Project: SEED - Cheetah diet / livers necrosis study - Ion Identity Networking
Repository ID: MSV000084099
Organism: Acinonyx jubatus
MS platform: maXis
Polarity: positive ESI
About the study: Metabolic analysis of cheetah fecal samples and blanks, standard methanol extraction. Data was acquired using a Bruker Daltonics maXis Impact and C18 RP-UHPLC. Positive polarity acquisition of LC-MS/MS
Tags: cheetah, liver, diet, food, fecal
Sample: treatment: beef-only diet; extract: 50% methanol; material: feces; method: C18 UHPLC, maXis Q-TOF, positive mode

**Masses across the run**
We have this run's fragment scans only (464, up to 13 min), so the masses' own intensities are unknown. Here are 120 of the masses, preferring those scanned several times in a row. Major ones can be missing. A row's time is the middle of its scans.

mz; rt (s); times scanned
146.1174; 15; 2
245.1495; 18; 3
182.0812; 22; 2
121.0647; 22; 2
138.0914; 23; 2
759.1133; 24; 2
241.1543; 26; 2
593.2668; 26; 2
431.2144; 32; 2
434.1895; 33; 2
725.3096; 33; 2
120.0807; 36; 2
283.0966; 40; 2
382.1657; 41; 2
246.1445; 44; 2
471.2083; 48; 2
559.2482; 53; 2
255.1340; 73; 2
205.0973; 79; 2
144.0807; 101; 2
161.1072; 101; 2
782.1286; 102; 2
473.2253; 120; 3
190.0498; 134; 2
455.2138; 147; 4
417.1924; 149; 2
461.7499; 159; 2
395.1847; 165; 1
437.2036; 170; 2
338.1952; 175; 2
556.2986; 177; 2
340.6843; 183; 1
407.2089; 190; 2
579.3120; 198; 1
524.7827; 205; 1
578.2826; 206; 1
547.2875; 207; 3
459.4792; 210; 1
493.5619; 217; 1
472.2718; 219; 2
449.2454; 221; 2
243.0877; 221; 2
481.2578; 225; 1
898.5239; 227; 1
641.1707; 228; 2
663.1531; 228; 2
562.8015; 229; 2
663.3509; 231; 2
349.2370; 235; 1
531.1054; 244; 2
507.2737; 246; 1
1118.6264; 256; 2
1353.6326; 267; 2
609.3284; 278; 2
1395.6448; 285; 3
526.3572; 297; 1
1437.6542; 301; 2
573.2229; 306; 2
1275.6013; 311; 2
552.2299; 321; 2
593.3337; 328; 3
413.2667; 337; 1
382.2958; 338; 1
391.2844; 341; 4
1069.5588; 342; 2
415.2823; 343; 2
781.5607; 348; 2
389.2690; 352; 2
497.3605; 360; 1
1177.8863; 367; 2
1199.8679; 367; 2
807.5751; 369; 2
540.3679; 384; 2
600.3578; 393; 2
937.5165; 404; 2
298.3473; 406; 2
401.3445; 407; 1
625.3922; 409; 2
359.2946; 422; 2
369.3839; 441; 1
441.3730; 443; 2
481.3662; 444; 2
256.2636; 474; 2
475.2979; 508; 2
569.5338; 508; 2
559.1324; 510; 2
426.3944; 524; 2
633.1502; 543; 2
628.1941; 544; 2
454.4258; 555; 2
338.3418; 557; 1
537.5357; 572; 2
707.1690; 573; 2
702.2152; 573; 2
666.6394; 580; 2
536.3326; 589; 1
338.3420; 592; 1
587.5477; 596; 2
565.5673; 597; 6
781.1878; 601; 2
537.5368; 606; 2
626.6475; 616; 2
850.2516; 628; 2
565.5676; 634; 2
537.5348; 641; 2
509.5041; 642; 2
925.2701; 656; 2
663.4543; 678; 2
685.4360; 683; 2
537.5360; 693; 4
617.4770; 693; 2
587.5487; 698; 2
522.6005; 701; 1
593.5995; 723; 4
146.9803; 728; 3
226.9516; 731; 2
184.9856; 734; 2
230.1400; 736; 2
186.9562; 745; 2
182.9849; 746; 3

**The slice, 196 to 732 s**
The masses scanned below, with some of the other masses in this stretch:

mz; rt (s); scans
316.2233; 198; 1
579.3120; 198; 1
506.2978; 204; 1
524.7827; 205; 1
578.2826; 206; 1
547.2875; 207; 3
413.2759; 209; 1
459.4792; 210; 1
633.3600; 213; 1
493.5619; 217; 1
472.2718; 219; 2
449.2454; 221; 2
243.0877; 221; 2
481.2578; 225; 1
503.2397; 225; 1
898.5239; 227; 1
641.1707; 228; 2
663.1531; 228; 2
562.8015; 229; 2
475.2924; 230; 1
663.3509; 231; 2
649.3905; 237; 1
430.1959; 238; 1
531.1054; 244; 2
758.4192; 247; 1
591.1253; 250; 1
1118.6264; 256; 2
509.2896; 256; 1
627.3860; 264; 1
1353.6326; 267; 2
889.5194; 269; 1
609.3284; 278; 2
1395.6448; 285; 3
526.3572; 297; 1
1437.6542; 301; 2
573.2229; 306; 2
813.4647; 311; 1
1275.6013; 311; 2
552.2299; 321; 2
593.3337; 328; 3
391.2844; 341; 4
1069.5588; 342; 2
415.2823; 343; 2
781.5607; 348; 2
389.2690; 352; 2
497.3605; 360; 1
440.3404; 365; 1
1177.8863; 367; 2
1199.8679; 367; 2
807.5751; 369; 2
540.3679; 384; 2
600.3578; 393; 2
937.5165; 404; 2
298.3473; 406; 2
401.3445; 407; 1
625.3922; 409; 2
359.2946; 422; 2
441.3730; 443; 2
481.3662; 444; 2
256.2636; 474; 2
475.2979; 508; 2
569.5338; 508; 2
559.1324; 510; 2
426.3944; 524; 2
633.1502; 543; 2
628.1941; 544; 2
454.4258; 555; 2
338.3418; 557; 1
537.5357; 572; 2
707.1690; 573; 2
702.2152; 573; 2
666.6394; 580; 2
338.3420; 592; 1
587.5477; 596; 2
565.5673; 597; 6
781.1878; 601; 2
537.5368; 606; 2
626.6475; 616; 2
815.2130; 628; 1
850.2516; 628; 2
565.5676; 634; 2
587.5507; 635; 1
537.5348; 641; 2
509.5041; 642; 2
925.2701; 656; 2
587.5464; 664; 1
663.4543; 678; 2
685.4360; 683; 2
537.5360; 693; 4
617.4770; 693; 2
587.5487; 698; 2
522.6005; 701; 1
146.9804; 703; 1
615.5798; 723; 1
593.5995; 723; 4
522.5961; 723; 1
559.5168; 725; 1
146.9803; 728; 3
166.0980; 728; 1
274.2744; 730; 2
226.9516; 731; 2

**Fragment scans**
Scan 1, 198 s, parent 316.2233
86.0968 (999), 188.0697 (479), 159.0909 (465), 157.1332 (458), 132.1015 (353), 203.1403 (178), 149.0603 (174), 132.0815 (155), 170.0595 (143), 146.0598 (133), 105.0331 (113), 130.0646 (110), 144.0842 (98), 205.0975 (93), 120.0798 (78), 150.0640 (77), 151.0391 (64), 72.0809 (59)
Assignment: Likely formula C15H29N3O4 ([M+H]+, ion C15H30N3O4+). (p = 0.95).
Ranked candidates for C15H29N3O4 [M+H]+: 13% Leu-Ala-Leu, CC(C)CC(N)C(=O)NC(C)C(=O)NC(CC(C)C)C(=O)O | 4% Leu-Ala-Ile, CCC(C)C(NC(=O)C(C)NC(=O)C(N)CC(C)C)C(=O)O | 4% Ile-Ala-Leu, CCC(C)C(N)C(=O)NC(C)C(=O)NC(CC(C)C)C(=O)O | 3% Ile-Ala-Ile, CCC(C)C(N)C(=O)NC(C)C(=O)NC(C(=O)O)C(C)CC | 76% none of these
Peak formulas, by exact mass: 170.0595 C11H8NO+ | 159.0909 C10H11N2+ | 157.1332 C8H17N2O+ (C7H13NO3 lost) | 151.0391 C8H7O3+ | 149.0603 C9H9O2+ | 146.0598 C9H8NO+ | 132.1015 C6H14NO2+ (C9H16N2O2 lost) | 132.0815 C9H10N+ | 130.0646 C9H8N+ | 120.0798 C8H10N+ | 105.0331 C7H5O+ | 86.0968 C5H12N+ | 72.0809 C4H10N+

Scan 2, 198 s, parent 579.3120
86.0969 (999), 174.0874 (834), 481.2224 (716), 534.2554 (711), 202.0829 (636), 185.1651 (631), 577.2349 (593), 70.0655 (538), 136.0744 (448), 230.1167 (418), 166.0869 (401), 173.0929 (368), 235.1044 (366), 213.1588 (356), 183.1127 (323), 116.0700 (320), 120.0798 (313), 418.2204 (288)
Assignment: Precursor loses C2H7N to 534.2554. Fragments with one fitting formula: 174.0874 C6H12N3O3+, 86.0969 C5H12N+, 70.0655 C4H8N+.

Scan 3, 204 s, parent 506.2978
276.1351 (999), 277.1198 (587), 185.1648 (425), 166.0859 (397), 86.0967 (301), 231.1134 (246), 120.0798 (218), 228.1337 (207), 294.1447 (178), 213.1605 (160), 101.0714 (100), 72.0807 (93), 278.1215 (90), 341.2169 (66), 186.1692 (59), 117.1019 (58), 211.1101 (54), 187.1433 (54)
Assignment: Likely formula C25H39N5O6 ([M+H]+, ion C25H40N5O6+). (p = 0.97).
Ranked candidates for C25H39N5O6 [M+H]+: 20% CCC(C)C(N)C(=O)NC(C(=O)NC(CCC(N)=O)C(=O)NC(Cc1ccccc1)C(=O)O)C(C)C (in silico) | 80% none of these
Peak formulas, by exact mass: 294.1447 C14H20N3O4+ | 276.1351 C14H18N3O3+ | 231.1134 C13H15N2O2+ | 228.1337 C10H18N3O3+ | 213.1605 C11H21N2O2+ | 187.1433 C9H19N2O2+ | 185.1648 C10H21N2O+ | 166.0859 C9H12NO2+ | 120.0798 C8H10N+ | 117.1019 C5H13N2O+ | 101.0714 C4H9N2O+ | 86.0967 C5H12N+ | 72.0807 C4H10N+

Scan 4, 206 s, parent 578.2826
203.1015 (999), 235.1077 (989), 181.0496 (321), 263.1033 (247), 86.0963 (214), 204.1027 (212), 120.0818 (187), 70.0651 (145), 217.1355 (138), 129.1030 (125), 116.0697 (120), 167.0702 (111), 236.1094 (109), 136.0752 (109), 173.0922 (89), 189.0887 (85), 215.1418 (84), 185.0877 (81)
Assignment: Likely formula C27H39N5O9 ([M+H]+, ion C27H40N5O9+). (p = 0.85). Likely class: Polypeptides.
Peak formulas, by exact mass: 263.1033 C13H15N2O4+ | 235.1077 C12H15N2O3+ | 181.0496 C9H9O4+ | 173.0922 C7H13N2O3+ | 167.0702 C9H11O3+ | 136.0752 C8H10NO+ | 129.1030 C6H13N2O+ | 116.0697 C5H10NO2+ | 86.0963 C5H12N+ | 70.0651 C4H8N+

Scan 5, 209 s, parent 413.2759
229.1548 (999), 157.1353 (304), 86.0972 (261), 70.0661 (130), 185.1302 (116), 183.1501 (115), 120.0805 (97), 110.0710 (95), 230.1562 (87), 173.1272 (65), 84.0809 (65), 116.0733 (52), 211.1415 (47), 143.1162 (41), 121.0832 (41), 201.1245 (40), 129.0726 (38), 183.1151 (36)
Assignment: Likely formula C20H36N4O5 ([M+H]+, ion C20H37N4O5+). (p = 0.92). Likely class: Polypeptides. A better scan would help confirm this.
Peak formulas, by exact mass: 229.1548 C11H21N2O3+ (C9H16N2O2 lost) | 183.1501 C10H19N2O+ | 120.0805 C8H10N+ | 110.0710 C5H8N3+ | 86.0972 C5H12N+ | 84.0809 C5H10N+ | 70.0661 C4H8N+

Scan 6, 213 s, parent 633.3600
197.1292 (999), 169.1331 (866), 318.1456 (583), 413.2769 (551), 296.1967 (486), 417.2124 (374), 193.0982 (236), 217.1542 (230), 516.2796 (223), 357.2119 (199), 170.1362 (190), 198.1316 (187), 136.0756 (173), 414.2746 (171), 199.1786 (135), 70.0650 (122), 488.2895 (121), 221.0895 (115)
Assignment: Likely formula C31H48N6O8 ([M+H]+, ion C31H49N6O8+). (p = 0.93). Likely class: Polypeptides.
Ranked candidates for C31H48N6O8 [M+H]+: 20% CC(C)C(NC(=O)C(NC(=O)C(NC(=O)C1CCCN1C(=O)C(Cc1ccc(O)cc1)NC(=O)CN)C(C)C)C(C)C)C(=O)O (in silico) | 80% none of these
Peak formulas, by exact mass: 417.2124 C21H29N4O5+ | 414.2746 C24H36N3O3+ | 318.1456 C16H20N3O4+ | 296.1967 C15H26N3O3+ | 217.1542 C10H21N2O3+ | 197.1292 C10H17N2O2+ | 169.1331 C9H17N2O+ | 136.0756 C8H10NO+ | 70.0650 C4H8N+

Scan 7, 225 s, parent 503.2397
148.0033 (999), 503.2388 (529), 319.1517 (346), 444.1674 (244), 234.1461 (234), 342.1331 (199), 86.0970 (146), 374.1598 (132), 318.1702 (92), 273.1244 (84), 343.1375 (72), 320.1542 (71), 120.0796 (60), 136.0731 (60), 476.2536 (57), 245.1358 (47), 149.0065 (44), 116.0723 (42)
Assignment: Likely formula C21H40N2O8S ([M+Na]+, ion C21H40N2NaO8S+). (p = 0.92). Likely class: Fatty Acyls.
Ranked candidates for C21H40N2O8S [M+Na]+: 22% C[N+](C)(C)CC(CC(=O)[O-])OC(=O)CCCCCCCCCCC(=O)NCCS(=O)(=O)O (in silico) | 78% none of these
Peak formulas, by exact mass: 503.2388 C21H40N2NaO8S+ precursor | 444.1674 C18H31NNaO8S+ (C3H9N lost) | 374.1598 C15H29NNaO6S+ (C6H11NO2 lost) | 234.1461 C12H21NNaO2+ | 136.0731 C6H11NNaO+ | 86.0970 C5H12N+

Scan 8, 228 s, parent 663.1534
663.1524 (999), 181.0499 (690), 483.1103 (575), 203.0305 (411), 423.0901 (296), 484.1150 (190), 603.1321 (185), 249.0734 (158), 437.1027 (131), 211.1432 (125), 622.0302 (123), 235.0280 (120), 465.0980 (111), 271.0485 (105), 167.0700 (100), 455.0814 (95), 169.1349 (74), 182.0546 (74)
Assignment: Likely formula C28H32O17 ([M+Na]+, ion C28H32NaO17+). (p = 0.93).
Peak formulas, by exact mass: 663.1524 C28H32NaO17+ precursor | 603.1321 C26H28NaO15+ (C2H4O2 lost) | 483.1103 C19H24NaO13+ (C9H8O4 lost) | 455.0814 C19H19O13+ | 423.0901 C17H20NaO11+ | 249.0734 C11H14NaO5+ | 181.0499 C9H9O4+ | 167.0700 C9H11O3+

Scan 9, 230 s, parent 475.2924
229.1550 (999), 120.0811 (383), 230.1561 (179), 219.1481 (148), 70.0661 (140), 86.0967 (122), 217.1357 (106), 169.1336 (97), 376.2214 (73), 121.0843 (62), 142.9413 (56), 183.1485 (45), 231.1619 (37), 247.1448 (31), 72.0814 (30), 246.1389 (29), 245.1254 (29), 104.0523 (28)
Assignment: Likely formula C25H38N4O5 ([M+H]+, ion C25H39N4O5+). (p = 0.96).
Ranked candidates for C25H38N4O5 [M+H]+: 12% CCC(C)C(NC(=O)C1CCCN1C(=O)C(Cc1ccccc1)NC(=O)C(N)C(C)C)C(=O)O (in silico) | 5% CC(C)CC(NC(=O)C1CCCN1C(=O)C(Cc1ccccc1)NC(=O)C(N)C(C)C)C(=O)O (in silico) | 83% none of these
Peak formulas, by exact mass: 229.1550 C11H21N2O3+ | 183.1485 C10H19N2O+ | 169.1336 C9H17N2O+ | 120.0811 C8H10N+ | 86.0967 C5H12N+

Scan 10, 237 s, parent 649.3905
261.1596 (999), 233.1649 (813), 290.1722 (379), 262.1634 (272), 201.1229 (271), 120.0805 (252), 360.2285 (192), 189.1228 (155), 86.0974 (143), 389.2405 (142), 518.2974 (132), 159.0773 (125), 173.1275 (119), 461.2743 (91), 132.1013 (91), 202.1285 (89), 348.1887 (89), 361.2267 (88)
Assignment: Likely formula C32H52N6O8 ([M+H]+, ion C32H53N6O8+). (p = 0.97). Likely class: Polypeptides.
Peak formulas, by exact mass: 518.2974 C26H40N5O6+ (C6H13NO2 lost) | 360.2285 C20H30N3O3+ | 348.1887 C13H26N5O6+ | 261.1596 C15H21N2O2+ | 233.1649 C14H21N2O+ | 201.1229 C9H17N2O3+ | 189.1228 C8H17N2O3+ | 159.0773 C6H11N2O3+ | 132.1013 C6H14NO2+ | 120.0805 C8H10N+ | 86.0974 C5H12N+

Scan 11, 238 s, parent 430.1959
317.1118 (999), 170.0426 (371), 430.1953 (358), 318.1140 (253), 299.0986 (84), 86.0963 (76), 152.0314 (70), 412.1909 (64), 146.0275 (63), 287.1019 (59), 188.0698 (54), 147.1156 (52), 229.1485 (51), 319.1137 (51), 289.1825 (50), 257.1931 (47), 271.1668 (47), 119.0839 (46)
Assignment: Likely formula C20H29N3O6 ([M+Na]+, ion C20H29N3NaO6+). (p = 0.95). Likely class: Polypeptides.
Peak formulas, by exact mass: 430.1953 C20H29N3NaO6+ precursor | 317.1118 C14H18N2NaO5+ (C6H11NO lost) | 287.1019 C15H15N2O4+ | 271.1668 C16H24NaO2+ (C4H5N3O4 lost) | 188.0698 C11H10NO2+ | 170.0426 C5H9NNaO4+ | 152.0314 C5H7NNaO3+ | 86.0963 C5H12N+

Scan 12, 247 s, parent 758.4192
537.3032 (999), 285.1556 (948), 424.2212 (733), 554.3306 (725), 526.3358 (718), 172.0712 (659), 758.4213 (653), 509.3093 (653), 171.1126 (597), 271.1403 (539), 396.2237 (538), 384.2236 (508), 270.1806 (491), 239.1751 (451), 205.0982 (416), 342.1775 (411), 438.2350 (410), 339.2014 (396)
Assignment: Likely formula C36H55N9O9 ([M+H]+, ion C36H56N9O9+). (p = 0.95). Likely class: Polypeptides.
Peak formulas, by exact mass: 758.4213 C36H56N9O9+ precursor | 554.3306 C25H44N7O7+ | 537.3032 C25H41N6O7+ | 509.3093 C24H41N6O6+ | 424.2212 C20H26N9O2+ | 342.1775 C14H24N5O5+ | 339.2014 C15H31O8+ | 285.1556 C12H21N4O4+ | 271.1403 C11H19N4O4+ | 270.1806 C13H24N3O3+ | 239.1751 C13H23N2O2+ | 172.0712 C6H10N3O3+ | 171.1126 C8H15N2O2+

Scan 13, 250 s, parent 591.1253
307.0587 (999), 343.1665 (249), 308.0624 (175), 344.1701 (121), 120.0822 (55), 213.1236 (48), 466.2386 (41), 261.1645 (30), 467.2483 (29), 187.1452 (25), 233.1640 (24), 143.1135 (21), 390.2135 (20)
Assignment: Composition C32H24NaO10+; not identified further. (p = 0.98).
Peak formulas, by exact mass: 307.0587 C16H12NaO5+

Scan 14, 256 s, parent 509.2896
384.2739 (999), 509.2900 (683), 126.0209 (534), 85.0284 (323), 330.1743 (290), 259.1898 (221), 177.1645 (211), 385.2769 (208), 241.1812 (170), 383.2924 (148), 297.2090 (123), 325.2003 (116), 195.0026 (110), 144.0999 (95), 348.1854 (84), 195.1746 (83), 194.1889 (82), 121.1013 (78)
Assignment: Likely formula C23H44N2O8S ([M+H]+, ion C23H45N2O8S+). (p = 0.94). Likely class: Fatty Acyls.
Ranked candidates for C23H44N2O8S [M+H]+: 22% C[N+](C)(C)CC(CC(=O)[O-])OC(=O)CCCCCCCCCCCCC(=O)NCCS(=O)(=O)O (in silico) | 78% none of these
Peak formulas, by exact mass: 509.2900 C23H45N2O8S+ precursor | 384.2739 C21H38NO5+ (C2H7NO3S lost) | 330.1743 C16H28NO4S+ (C7H17NO4 lost) | 325.2003 C18H29O5+ | 297.2090 C20H27NO+• | 259.1898 C14H27O4+ | 195.1746 C13H23O+ | 177.1645 C13H21+ | 121.1013 C9H13+ | 85.0284 C4H5O2+

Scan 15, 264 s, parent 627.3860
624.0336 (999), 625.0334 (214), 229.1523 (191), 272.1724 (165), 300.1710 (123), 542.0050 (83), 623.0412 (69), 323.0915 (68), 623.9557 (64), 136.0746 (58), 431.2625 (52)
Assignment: Likely formula C33H50N6O6 ([M+H]+, ion C33H51N6O6+). Some main peaks are unassigned, so the spectrum may be mixed.

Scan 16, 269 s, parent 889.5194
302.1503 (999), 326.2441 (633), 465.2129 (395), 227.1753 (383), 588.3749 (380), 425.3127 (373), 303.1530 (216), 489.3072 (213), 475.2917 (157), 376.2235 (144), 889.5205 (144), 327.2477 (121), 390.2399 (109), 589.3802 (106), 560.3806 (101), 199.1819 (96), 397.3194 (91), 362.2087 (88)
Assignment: Tentatively CC(C)CC(N)C(=O)NC(CC(C)C)C(=O)NC(C(=O)NC(C(=O)NC(Cc1ccc(O)cc1)C(=O)N1CCCC1C(=O)NC(Cc1c[nH]c2ccccc12)C(=O)O)C(C)C)C(C)C or a related isomer (C47H68N8O9, [M+H]+). (p = 0.67). Likely class: Polypeptides.
Peak formulas, by exact mass: 889.5205 C47H69N8O9+ precursor | 588.3749 C31H50N5O6+ | 362.2087 C20H24N7+ | 326.2441 C17H32N3O3+ | 302.1503 C16H20N3O3+ | 227.1753 C12H23N2O2+

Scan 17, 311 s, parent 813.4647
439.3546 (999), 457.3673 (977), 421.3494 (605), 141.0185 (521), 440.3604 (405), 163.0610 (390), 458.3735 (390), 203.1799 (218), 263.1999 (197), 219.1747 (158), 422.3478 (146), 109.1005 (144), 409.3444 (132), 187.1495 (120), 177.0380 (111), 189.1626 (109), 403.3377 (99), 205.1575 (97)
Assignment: Fragments with one fitting formula: 163.0610 C7H7N4O+, 141.0185 C6H5O4+.

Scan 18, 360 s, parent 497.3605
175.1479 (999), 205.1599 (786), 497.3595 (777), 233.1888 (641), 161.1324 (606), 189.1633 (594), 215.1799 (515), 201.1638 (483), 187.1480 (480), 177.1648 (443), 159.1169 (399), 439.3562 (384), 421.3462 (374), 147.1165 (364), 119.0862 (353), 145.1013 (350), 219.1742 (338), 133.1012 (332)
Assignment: Fragments with one fitting formula: 161.1324 C12H17+, 159.1169 C12H15+, 147.1165 C11H15+, 145.1013 C11H13+, 133.1012 C10H13+.

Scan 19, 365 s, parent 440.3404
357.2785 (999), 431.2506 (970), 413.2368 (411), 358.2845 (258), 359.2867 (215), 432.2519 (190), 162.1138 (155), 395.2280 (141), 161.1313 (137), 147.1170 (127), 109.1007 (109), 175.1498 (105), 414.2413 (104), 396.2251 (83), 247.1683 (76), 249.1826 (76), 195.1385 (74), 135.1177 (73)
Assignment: Fragments with one fitting formula: 147.1170 C11H15+, 109.1007 C8H13+.

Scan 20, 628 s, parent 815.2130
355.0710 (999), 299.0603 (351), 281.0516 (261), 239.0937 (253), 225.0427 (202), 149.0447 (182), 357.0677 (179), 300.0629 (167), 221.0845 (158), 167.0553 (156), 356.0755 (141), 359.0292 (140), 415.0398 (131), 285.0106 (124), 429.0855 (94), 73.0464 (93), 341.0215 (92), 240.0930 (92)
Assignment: Fragments with one fitting formula: 149.0447 C5H9O5+.

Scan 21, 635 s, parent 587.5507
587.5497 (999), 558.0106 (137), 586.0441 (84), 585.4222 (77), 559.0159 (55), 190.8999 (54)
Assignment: Composition C36H72N2NaO2+; not identified further. Another ion of the same compound would help confirm this.

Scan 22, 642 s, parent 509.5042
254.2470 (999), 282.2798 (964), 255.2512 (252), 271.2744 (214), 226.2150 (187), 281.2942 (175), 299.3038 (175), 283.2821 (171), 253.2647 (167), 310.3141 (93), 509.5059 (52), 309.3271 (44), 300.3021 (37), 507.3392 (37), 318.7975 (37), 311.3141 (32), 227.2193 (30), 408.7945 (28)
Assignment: Tentatively N-[2-(tetradecanoylamino)ethyl]hexadecanamide, CCCCCCCCCCCCCCCC(=O)NCCNC(=O)CCCCCCCCCCCCC or a related isomer (C32H64N2O2, [M+H]+). (p = 0.50). Likely class: Fatty Acyls.
Peak formulas, by exact mass: 509.5059 C32H65N2O2+ precursor | 309.3271 C20H41N2+ | 282.2798 C18H36NO+ | 281.2942 C18H37N2+ | 271.2744 C16H35N2O+ | 254.2470 C16H32NO+ | 253.2647 C16H33N2+

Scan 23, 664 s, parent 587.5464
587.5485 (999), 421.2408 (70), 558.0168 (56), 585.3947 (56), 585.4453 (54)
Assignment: Best ion formula, uncertain: C36H72N2NaO2+. Another ion of the same compound would help confirm this.

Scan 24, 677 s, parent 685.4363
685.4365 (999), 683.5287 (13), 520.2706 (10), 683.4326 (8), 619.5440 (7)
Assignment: Composition C42H63NaO4P+; not identified further. Another ion of the same compound would help confirm this.

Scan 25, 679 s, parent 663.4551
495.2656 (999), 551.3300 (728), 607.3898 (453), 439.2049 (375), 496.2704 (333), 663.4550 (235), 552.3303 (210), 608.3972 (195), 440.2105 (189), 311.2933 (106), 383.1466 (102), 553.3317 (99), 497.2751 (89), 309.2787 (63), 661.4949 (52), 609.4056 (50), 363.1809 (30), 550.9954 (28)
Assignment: Tris(2,4-di-tert-butylphenyl)phosphate, C42H63O4P, [M+H]+, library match (level 2). SMILES CC(C)(C)c1ccc(OP(=O)(Oc2ccc(C(C)(C)C)cc2C(C)(C)C)Oc2ccc(C(C)(C)C)cc2C(C)(C)C)c(C(C)(C)C)c1. (Organic phosphoric acids and derivatives).
Peak formulas, by exact mass: 663.4550 C42H64O4P+ precursor | 608.3972 C38H57O4P+• | 607.3898 C38H56O4P+ (C4H8 lost) | 551.3300 C34H48O4P+ (C8H16 lost) | 495.2656 C30H40O4P+ (C12H24 lost) | 440.2105 C26H33O4P+•

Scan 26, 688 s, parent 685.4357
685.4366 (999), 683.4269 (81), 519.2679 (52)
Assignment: Appears at about the same time as scan 25, and together they fit one molecule, C42H63O4P, as [M+H]+ there and [M+Na]+ here. So this ion is probably C42H63NaO4P+.

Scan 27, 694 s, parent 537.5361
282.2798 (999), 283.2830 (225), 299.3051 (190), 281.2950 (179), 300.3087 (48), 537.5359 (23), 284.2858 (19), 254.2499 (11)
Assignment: Tentatively N-[2-(hexadecanoylamino)ethyl]hexadecanamide, CCCCCCCCCCCCCCCC(=O)NCCNC(=O)CCCCCCCCCCCCCCC or a related isomer (C34H68N2O2, [M+H]+). (p = 0.68). Likely class: Fatty Acyls.
Peak formulas, by exact mass: 537.5359 C34H69N2O2+ precursor | 299.3051 C18H39N2O+ | 282.2798 C18H36NO+ | 281.2950 C18H37N2+

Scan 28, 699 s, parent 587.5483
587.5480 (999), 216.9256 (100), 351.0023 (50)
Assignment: Reads as inorganic or metal-containing ion. A better scan would help confirm this. (p = 0.78)

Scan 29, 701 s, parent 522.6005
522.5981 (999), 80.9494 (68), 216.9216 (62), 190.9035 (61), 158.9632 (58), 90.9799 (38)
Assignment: Reads as inorganic or metal-containing ion. (p = 0.80)

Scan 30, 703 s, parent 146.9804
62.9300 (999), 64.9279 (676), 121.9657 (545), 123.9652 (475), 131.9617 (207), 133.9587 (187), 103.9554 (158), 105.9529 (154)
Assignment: Reads as inorganic or metal-containing ion. (p = 0.80)

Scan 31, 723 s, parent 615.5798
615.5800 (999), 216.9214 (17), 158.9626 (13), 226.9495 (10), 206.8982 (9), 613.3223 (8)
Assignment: Composition C38H76N2NaO2+; not identified further. Another ion of the same compound would help confirm this.

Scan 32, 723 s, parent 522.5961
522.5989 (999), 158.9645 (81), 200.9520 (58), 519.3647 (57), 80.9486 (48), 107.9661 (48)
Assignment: Reads as inorganic or metal-containing ion. (p = 0.65)

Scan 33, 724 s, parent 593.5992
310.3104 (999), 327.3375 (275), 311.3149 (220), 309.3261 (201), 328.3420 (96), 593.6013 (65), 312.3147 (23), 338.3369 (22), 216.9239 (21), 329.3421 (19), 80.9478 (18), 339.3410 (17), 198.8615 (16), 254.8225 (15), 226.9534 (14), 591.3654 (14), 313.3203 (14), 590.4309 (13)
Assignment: Likely CCCCCCCCCCCCCCCCCC(=O)NCCNC(=O)CCCCCCCCCCCCCCCCC or a close isomer (C38H76N2O2, [M+H]+). (p = 0.75). Likely class: Fatty Acyls.
Peak formulas, by exact mass: 593.6013 C38H77N2O2+ precursor | 327.3375 C20H43N2O+ | 310.3104 C20H40NO+ | 309.3261 C20H41N2+

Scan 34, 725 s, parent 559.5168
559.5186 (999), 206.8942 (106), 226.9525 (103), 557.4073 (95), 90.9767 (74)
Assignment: Reads as inorganic or metal-containing ion. (p = 0.65)

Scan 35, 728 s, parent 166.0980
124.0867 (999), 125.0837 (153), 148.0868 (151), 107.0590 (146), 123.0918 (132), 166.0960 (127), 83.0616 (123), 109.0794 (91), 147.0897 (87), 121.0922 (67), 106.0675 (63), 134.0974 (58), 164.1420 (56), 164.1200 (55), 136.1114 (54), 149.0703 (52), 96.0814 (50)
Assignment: Likely formula C8H11N3O ([M+H]+, ion C8H12N3O+). A better scan would help confirm this. (p = 0.79).
Peak formulas, by exact mass: 166.0960 C8H12N3O+ precursor | 149.0703 C8H9N2O+ (NH3 lost) | 148.0868 C8H10N3+ (H2O lost) | 124.0867 C6H10N3+ (C2H2O lost) | 123.0918 C7H11N2+ (HNCO lost) | 96.0814 C6H10N+ (C2H2N2O lost)

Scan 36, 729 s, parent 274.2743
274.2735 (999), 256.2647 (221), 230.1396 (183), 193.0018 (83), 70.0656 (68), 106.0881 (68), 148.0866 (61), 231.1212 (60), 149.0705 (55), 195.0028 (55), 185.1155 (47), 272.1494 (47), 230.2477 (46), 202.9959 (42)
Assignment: Composition C16H36NO2+; not identified further.

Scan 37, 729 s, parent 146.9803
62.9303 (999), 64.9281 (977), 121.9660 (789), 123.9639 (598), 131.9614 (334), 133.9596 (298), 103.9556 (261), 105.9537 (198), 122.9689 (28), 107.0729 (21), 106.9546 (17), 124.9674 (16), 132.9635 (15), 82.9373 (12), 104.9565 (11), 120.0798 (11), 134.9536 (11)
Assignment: Reads as inorganic or metal-containing ion. (p = 0.80)

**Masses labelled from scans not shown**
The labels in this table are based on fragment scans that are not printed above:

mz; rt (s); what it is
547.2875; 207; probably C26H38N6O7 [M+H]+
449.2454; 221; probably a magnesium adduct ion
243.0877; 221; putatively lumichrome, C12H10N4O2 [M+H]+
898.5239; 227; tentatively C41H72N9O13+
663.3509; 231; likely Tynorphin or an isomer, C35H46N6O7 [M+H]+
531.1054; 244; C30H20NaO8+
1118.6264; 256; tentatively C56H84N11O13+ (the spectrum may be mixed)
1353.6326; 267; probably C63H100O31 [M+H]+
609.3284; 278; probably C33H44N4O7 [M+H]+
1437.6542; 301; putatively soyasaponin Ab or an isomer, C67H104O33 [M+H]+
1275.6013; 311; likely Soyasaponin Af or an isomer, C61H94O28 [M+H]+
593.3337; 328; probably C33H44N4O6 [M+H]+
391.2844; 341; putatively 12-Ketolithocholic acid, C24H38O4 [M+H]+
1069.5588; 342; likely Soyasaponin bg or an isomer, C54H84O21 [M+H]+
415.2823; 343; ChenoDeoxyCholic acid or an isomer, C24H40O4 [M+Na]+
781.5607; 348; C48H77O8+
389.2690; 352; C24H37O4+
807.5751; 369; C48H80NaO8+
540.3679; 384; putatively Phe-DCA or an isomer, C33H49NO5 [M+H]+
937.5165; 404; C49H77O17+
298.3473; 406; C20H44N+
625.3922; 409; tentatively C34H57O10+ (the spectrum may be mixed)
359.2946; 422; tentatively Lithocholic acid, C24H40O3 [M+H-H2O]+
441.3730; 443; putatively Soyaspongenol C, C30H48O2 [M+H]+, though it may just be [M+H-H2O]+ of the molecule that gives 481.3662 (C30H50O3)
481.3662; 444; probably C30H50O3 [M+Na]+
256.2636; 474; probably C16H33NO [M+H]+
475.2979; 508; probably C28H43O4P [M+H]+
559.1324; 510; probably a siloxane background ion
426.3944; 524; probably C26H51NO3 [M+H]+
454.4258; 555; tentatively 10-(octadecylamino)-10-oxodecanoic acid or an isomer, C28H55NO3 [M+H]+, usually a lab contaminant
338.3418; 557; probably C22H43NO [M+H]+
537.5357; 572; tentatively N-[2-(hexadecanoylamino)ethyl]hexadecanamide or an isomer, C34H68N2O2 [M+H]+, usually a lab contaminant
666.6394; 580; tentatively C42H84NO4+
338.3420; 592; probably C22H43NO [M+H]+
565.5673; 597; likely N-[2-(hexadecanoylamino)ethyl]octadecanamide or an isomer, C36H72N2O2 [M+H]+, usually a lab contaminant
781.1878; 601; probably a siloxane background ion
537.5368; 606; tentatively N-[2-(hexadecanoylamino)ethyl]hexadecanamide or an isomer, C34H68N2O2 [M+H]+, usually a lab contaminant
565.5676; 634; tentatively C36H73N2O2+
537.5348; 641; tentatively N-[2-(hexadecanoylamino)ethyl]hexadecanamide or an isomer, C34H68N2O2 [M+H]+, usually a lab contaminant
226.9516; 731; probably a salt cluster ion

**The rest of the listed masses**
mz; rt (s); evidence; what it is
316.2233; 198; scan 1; probably C15H29N3O4 [M+H]+
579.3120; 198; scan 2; not assigned
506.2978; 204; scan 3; probably C25H39N5O6 [M+H]+
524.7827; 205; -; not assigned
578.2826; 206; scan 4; probably C27H39N5O9 [M+H]+
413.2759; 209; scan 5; probably C20H36N4O5 [M+H]+
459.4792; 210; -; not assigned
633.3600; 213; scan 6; probably C31H48N6O8 [M+H]+
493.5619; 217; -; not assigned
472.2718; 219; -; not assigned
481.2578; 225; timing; probably [M+H]+ of the molecule that gives 503.2397 (C21H40N2O8S)
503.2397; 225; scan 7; probably C21H40N2O8S [M+Na]+
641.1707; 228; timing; probably [M+H]+ of the molecule that gives 663.1531 (C28H32O17)
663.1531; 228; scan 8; probably C28H32O17 [M+Na]+
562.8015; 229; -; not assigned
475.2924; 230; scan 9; probably C25H38N4O5 [M+H]+
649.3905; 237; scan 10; probably C32H52N6O8 [M+H]+
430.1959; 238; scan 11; probably C20H29N3O6 [M+Na]+
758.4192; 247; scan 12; probably C36H55N9O9 [M+H]+
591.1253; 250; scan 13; C32H24NaO10+
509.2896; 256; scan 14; probably C23H44N2O8S [M+H]+
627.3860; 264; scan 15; probably C33H50N6O6 [M+H]+ (the spectrum may be mixed)
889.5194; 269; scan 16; tentatively CC(C)CC(N)C(=O)NC(CC(C)C)C(=O)NC(C(=O)NC(C(=O)NC(Cc1ccc(O)cc1)C(=O)N1CCCC1C(=O)NC(Cc1c[nH]c2ccccc12)C(=O)O)C(C)C)C(C)C or an isomer, C47H68N8O9 [M+H]+
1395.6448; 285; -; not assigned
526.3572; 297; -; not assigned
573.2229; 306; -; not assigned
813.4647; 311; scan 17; not assigned
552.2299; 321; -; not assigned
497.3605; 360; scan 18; not assigned
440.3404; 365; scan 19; not assigned
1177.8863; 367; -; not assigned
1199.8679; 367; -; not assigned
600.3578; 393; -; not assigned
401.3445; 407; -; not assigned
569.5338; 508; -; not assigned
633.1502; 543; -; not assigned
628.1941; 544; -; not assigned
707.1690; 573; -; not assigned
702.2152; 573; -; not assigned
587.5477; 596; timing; probably [M+Na]+ of the molecule that gives 565.5673 (likely N-[2-(hexadecanoylamino)ethyl]octadecanamide or an isomer), usually a lab contaminant
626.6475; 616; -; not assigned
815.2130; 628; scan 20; not assigned
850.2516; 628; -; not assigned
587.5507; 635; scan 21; probably C36H72N2NaO2+
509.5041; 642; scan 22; tentatively N-[2-(tetradecanoylamino)ethyl]hexadecanamide or an isomer, C32H64N2O2 [M+H]+, usually a lab contaminant
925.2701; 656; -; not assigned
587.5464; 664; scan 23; tentatively C36H72N2NaO2+
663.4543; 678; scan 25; putatively Tris(2,4-di-tert-butylphenyl)phosphate, C42H63O4P [M+H]+, usually a lab contaminant
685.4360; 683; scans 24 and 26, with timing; probably [M+Na]+ of the molecule that gives 663.4543 (putatively Tris(2,4-di-tert-butylphenyl)phosphate), usually a lab contaminant
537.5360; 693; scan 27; tentatively N-[2-(hexadecanoylamino)ethyl]hexadecanamide or an isomer, C34H68N2O2 [M+H]+, usually a lab contaminant
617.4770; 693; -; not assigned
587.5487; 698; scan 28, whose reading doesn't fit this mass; not assigned
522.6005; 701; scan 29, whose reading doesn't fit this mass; not assigned
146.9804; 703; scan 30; probably an inorganic or metal-containing ion
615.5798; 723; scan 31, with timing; probably [M+Na]+ of the molecule that gives 593.5995 (C38H76N2O2), usually a lab contaminant
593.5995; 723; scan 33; likely CCCCCCCCCCCCCCCCCC(=O)NCCNC(=O)CCCCCCCCCCCCCCCCC or an isomer, C38H76N2O2 [M+H]+, usually a lab contaminant
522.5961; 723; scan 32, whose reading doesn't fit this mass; not assigned
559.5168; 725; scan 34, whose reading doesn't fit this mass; not assigned
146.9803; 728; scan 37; probably an inorganic or metal-containing ion
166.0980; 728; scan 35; probably C8H11N3O [M+H]+
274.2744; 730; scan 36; probably C16H36NO2+

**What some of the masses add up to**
- At 225 s, 2 masses probably come from one molecule, C21H40N2O8S: 503.2397 [M+Na]+ and 481.2578 [M+H]+.
- At 228 s, 2 masses probably come from one molecule, C28H32O17: 663.1531 [M+Na]+ and 641.1707 [M+H]+.
- At 597 s, 2 masses probably come from one molecule, likely N-[2-(hexadecanoylamino)ethyl]octadecanamide or an isomer (C36H72N2O2), usually a lab contaminant: 565.5673 [M+H]+ and 587.5477 [M+Na]+.
- At 678 s, 2 masses probably come from one molecule, putatively Tris(2,4-di-tert-butylphenyl)phosphate (C42H63O4P), usually a lab contaminant: 663.4543 [M+H]+ and 685.4360 [M+Na]+.
- At 723 s, 2 masses probably come from one molecule, likely CCCCCCCCCCCCCCCCCC(=O)NCCNC(=O)CCCCCCCCCCCCCCCCC or an isomer (C38H76N2O2), usually a lab contaminant: 593.5995 [M+H]+ and 615.5798 [M+Na]+.